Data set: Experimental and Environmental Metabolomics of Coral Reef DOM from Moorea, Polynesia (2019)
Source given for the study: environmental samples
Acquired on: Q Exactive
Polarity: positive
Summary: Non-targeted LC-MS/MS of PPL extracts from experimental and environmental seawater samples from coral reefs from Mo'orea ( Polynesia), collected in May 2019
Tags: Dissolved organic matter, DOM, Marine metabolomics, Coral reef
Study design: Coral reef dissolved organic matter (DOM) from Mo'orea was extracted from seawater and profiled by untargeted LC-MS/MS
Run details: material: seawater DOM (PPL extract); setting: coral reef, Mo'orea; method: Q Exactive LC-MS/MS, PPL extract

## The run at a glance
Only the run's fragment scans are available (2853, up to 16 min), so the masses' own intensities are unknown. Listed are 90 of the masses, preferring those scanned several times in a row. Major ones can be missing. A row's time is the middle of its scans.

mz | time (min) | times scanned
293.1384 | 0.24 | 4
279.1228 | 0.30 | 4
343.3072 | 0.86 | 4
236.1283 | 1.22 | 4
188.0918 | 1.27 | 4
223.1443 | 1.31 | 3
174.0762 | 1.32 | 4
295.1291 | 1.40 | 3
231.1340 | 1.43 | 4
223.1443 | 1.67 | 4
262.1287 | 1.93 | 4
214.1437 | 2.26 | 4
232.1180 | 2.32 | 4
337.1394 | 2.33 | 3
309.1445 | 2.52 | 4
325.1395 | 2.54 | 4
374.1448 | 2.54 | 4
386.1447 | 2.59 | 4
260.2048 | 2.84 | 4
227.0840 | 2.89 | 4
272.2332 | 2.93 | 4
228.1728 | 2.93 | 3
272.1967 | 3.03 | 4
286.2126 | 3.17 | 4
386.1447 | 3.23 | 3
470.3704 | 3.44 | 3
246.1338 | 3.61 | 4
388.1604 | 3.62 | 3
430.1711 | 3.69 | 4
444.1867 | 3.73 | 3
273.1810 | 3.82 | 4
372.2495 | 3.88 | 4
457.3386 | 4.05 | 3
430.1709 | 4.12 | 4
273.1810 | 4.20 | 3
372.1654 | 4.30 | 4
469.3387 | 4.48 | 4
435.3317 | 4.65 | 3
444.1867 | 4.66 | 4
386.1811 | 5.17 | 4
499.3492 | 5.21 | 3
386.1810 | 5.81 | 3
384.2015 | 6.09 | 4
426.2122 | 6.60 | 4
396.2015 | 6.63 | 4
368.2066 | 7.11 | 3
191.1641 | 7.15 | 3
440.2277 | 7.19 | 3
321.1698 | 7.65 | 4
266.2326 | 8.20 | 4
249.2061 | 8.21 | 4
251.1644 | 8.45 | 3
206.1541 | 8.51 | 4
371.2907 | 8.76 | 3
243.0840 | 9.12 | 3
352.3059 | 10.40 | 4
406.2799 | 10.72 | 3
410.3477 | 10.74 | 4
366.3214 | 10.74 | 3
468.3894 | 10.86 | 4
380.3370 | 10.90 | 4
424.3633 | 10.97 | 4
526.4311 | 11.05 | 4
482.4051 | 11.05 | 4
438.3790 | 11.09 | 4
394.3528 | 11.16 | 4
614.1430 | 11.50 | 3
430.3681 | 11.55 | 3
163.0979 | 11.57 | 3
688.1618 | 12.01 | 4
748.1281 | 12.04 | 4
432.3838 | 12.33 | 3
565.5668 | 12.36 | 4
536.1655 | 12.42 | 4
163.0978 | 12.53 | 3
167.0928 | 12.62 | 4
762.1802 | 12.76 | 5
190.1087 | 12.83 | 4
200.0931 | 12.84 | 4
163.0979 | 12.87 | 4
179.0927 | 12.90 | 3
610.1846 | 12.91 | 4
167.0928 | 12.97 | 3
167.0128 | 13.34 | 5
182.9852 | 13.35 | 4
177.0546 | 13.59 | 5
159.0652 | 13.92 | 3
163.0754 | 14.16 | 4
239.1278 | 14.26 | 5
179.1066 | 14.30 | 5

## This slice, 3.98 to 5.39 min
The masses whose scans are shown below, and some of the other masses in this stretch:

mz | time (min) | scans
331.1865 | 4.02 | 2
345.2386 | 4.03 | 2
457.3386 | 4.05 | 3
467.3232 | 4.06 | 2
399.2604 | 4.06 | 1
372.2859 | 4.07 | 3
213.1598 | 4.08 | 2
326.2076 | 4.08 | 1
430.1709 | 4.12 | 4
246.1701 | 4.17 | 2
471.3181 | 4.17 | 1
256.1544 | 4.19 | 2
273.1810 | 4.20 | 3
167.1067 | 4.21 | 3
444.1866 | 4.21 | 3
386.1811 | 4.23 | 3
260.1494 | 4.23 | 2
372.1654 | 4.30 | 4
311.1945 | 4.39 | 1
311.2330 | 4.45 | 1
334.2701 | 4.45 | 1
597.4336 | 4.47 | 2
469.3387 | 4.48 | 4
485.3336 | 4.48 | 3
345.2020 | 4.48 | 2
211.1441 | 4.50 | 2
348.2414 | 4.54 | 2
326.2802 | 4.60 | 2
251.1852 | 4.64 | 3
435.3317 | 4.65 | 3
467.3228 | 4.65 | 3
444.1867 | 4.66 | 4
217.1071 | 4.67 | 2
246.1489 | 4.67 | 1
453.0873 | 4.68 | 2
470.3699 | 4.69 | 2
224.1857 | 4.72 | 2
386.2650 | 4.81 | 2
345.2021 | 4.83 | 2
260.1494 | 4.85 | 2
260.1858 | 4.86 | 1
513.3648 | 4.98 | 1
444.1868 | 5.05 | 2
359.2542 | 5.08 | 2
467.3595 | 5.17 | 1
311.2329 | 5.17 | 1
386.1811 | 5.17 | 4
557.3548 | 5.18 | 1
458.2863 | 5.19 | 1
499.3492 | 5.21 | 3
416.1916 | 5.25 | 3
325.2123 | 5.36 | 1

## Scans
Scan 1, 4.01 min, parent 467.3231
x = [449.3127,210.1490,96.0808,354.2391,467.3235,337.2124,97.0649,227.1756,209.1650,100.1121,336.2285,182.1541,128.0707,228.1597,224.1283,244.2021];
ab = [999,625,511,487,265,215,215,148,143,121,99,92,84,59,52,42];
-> Composition C24H43N4O5+; not identified further. Confidence 0.99. Likely class: Lactams.

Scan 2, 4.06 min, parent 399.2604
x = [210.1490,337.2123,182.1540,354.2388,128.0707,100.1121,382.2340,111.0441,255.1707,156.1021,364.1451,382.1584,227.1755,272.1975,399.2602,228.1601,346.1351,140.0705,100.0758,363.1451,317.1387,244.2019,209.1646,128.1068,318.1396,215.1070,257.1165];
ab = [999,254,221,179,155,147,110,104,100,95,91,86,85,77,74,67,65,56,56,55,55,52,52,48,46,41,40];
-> C19H35N4O5+; most likely C19H34N4O5 as [M+H]+. No structure assigned. Confidence 0.85. Likely class: Carboxylic acids and derivatives.

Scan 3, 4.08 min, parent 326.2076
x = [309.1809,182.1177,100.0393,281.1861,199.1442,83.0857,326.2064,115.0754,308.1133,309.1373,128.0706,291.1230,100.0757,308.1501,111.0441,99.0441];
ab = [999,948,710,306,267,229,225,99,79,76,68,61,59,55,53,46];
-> Composition C16H28N3O4+; not identified further. Confidence 0.98. Likely class: Carboxylic acids and derivatives.

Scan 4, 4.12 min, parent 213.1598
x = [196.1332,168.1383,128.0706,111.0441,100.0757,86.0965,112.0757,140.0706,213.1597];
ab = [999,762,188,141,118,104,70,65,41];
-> Composition C11H21N2O2+; not identified further. Confidence 1.00.

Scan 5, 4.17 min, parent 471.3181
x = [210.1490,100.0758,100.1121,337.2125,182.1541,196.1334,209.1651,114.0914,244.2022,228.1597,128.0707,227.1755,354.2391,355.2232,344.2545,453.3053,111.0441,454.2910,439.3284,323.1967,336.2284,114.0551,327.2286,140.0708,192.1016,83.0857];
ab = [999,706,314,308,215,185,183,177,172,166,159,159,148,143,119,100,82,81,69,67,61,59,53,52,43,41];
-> C23H43N4O6+; most likely C23H42N4O6 as [M+H]+. No structure assigned. Confidence 0.87.

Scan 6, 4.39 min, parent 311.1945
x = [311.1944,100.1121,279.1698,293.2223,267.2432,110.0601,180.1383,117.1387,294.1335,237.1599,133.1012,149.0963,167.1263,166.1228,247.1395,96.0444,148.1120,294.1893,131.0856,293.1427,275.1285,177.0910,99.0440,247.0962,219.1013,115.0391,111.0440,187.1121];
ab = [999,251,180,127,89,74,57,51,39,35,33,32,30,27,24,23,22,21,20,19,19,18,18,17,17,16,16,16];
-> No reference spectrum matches. Formula: undetermined. Fragments with one fitting formula: 148.1120 C10H14N+, 117.1387 C6H17N2+, 110.0601 C6H8NO+, 100.1121 C6H14N+, 96.0444 C5H6NO+.

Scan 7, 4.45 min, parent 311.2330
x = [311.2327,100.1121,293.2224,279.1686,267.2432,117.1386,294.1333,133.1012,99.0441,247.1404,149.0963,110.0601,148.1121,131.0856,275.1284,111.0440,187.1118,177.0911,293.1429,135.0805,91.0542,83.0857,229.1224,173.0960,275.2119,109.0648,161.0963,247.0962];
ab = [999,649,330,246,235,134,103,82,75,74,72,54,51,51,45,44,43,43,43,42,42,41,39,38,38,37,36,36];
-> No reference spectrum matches. Formula: undetermined. Losses from the precursor: H2O to 293.2224, CO2 to 267.2432. Fragments with one fitting formula: 149.0963 C10H13O+, 133.1012 C10H13+, 117.1386 C6H17N2+, 100.1121 C6H14N+, 99.0441 C5H7O2+.

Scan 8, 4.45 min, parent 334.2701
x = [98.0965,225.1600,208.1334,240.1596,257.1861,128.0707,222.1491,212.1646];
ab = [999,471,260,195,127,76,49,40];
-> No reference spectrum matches. Tentative formulas, best first: C16H36N3O4+ 0.12. Fragments with one fitting formula: 128.0707 C6H10NO2+, 98.0965 C6H12N+.

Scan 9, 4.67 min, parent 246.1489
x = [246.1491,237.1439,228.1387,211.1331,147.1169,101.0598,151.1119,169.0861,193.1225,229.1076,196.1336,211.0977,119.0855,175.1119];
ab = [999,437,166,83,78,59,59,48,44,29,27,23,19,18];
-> Best ion formula, uncertain: C15H20NO2+.

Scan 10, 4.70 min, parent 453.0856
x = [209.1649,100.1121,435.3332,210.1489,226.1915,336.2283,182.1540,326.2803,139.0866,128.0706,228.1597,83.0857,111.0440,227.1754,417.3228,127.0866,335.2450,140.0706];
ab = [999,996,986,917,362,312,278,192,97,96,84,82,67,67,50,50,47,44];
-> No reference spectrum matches. Formula: undetermined. Fragments with one fitting formula: 139.0866 C7H11N2O+, 128.0706 C6H10NO2+, 111.0440 C6H7O2+, 100.1121 C6H14N+, 83.0857 C6H11+.

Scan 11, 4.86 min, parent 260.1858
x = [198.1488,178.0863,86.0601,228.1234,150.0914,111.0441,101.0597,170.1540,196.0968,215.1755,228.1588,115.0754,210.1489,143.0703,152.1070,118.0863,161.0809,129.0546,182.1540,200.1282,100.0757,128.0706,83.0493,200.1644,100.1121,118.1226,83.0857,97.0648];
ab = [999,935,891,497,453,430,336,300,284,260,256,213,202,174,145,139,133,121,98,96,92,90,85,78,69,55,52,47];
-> Fragments: 228.1588 C12H22NO3+, 198.1488 C11H20NO2+, 170.1540 C10H20NO+, 111.0441 C6H7O2+, 101.0597 C5H9O2+, 86.0601 C4H8NO+. Best ion formula, uncertain: C13H26NO4+. Confidence 0.72.

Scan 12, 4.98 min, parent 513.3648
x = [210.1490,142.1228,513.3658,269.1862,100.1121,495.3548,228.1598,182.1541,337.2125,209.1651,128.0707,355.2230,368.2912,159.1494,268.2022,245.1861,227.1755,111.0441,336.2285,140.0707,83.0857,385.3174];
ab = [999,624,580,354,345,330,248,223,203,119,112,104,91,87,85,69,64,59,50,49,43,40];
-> C26H49N4O6+; most likely C26H48N4O6 as [M+H]+. No structure assigned. Confidence 0.99. Likely class: Fatty Acyls.

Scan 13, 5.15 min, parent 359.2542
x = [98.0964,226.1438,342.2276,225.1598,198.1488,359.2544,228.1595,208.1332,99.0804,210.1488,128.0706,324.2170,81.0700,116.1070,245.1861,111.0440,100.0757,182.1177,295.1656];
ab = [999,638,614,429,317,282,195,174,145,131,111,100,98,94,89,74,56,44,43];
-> Fragment formulas: 342.2276 C18H32NO5+, 226.1438 C12H20NO3+, 225.1598 C12H21N2O2+, 98.0964 C6H12N+. C18H35N2O5+; most likely C18H34N2O5 as [M+H]+. No structure assigned. Confidence 0.85.

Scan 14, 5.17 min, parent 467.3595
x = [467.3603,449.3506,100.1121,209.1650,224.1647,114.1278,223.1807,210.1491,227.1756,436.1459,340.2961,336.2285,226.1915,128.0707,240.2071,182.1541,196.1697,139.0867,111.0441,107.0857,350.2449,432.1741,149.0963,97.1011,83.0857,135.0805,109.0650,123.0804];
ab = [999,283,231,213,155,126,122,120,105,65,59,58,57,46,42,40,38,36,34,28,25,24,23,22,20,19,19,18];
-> C25H47N4O4+; most likely C25H46N4O4 as [M+H]+. No structure assigned. Confidence 0.84. Likely class: Lactams.

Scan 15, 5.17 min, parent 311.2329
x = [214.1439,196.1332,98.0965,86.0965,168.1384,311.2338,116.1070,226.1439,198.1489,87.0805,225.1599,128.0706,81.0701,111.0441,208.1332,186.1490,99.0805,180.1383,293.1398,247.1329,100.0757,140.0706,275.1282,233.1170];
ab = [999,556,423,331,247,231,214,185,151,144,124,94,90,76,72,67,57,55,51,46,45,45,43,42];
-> Assigned product ions: 214.1439 C11H20NO3+, 196.1332 C11H18NO2+, 168.1384 C10H18NO+, 116.1070 C6H14NO+, 98.0965 C6H12N+, 86.0965 C5H12N+. Best ion formula, uncertain: C17H31N2O3+. Confidence 0.84.

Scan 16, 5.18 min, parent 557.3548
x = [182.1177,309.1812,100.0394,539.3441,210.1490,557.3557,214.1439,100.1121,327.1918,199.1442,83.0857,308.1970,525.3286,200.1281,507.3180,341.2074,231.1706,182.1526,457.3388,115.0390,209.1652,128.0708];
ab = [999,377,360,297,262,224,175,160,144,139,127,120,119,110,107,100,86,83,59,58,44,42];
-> C27H49N4O8+; most likely C27H48N4O8 as [M+H]+. No structure assigned. Confidence 0.99.
Structure candidates for C27H48N4O8 [M+H]+, most likely first: COC(=O)CCC(=O)NCCCCCCNC(=O)CCCCC(=O)NCCCCCCNC(=O)CCC(=O)O (in silico) 10%; none of these 90%

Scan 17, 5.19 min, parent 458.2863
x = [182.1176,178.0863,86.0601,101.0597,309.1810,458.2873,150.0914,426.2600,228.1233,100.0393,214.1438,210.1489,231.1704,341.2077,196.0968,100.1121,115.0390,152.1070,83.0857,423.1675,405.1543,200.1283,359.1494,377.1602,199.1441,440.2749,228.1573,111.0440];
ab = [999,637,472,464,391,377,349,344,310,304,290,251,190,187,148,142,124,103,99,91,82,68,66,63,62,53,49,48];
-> Assigned product ions: 182.1176 C10H16NO2+, 178.0863 C10H12NO2+, 86.0601 C4H8NO+. C22H40N3O7+; most likely C22H39N3O7 as [M+H]+. No structure assigned. Confidence 0.99.

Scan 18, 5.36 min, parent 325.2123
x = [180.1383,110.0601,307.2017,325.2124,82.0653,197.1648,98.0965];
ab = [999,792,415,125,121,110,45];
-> Composition C17H29N2O4+; not identified further. Confidence 0.99.

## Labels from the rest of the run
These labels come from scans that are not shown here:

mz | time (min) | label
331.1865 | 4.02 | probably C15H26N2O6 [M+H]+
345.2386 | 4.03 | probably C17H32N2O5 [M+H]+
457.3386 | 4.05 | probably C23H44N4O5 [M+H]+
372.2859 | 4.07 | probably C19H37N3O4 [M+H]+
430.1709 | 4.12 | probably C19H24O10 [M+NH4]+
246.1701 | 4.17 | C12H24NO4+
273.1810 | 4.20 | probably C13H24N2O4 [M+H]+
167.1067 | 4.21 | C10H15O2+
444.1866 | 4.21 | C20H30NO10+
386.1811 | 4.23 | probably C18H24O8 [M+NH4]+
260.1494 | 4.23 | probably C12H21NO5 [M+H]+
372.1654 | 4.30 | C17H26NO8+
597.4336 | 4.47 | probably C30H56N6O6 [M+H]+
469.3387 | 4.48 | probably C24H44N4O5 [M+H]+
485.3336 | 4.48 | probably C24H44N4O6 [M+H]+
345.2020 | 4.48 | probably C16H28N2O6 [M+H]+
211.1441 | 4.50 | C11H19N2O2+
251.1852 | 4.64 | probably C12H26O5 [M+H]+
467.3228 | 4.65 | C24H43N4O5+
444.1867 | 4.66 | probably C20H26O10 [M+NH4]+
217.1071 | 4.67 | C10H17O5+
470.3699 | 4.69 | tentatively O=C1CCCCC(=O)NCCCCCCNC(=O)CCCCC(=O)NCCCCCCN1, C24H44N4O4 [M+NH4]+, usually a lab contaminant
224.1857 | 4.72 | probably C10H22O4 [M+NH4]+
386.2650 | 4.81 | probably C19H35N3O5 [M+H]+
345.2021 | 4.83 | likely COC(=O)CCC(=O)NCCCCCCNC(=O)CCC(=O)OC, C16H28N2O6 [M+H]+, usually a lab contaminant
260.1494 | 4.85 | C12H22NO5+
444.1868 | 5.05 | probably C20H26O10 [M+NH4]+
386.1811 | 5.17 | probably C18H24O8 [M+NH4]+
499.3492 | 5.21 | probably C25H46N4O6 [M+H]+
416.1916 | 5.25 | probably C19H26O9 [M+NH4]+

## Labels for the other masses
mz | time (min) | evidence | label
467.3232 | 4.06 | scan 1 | C24H43N4O5+
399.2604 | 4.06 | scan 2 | probably C19H34N4O5 [M+H]+
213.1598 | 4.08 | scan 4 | C11H21N2O2+
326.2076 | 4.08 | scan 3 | C16H28N3O4+
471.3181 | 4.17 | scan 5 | probably C23H42N4O6 [M+H]+
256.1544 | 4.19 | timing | probably [M+H-NH3]+ of the molecule that gives 273.1810 (C13H24N2O4)
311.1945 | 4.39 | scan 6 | unknown
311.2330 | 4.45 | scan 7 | unknown
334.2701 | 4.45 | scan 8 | unknown
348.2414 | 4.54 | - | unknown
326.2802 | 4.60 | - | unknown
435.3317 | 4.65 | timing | probably [M+H-H2O]+ of the molecule that gives 470.3699 (tentatively O=C1CCCCC(=O)NCCCCCCNC(=O)CCCCC(=O)NCCCCCCN1), usually a lab contaminant
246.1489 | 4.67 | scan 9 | tentatively C15H20NO2+
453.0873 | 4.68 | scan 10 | unknown
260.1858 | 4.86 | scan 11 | tentatively C13H26NO4+
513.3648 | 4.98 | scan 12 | probably C26H48N4O6 [M+H]+
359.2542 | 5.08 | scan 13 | probably C18H34N2O5 [M+H]+
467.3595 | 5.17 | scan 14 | probably C25H46N4O4 [M+H]+
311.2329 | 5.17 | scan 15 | tentatively C17H31N2O3+
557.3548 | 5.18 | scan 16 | probably C27H48N4O8 [M+H]+
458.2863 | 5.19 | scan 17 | probably C22H39N3O7 [M+H]+
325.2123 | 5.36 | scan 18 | C17H29N2O4+

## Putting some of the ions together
- At 4.20 min, 2 masses probably come from one molecule, C13H24N2O4: 273.1810 [M+H]+ and 256.1544 [M+H-NH3]+.
- At 4.69 min, 2 masses probably come from one molecule, tentatively O=C1CCCCC(=O)NCCCCCCNC(=O)CCCCC(=O)NCCCCCCN1 (C24H44N4O4), usually a lab contaminant: 470.3699 [M+NH4]+ and 435.3317 [M+H-H2O]+.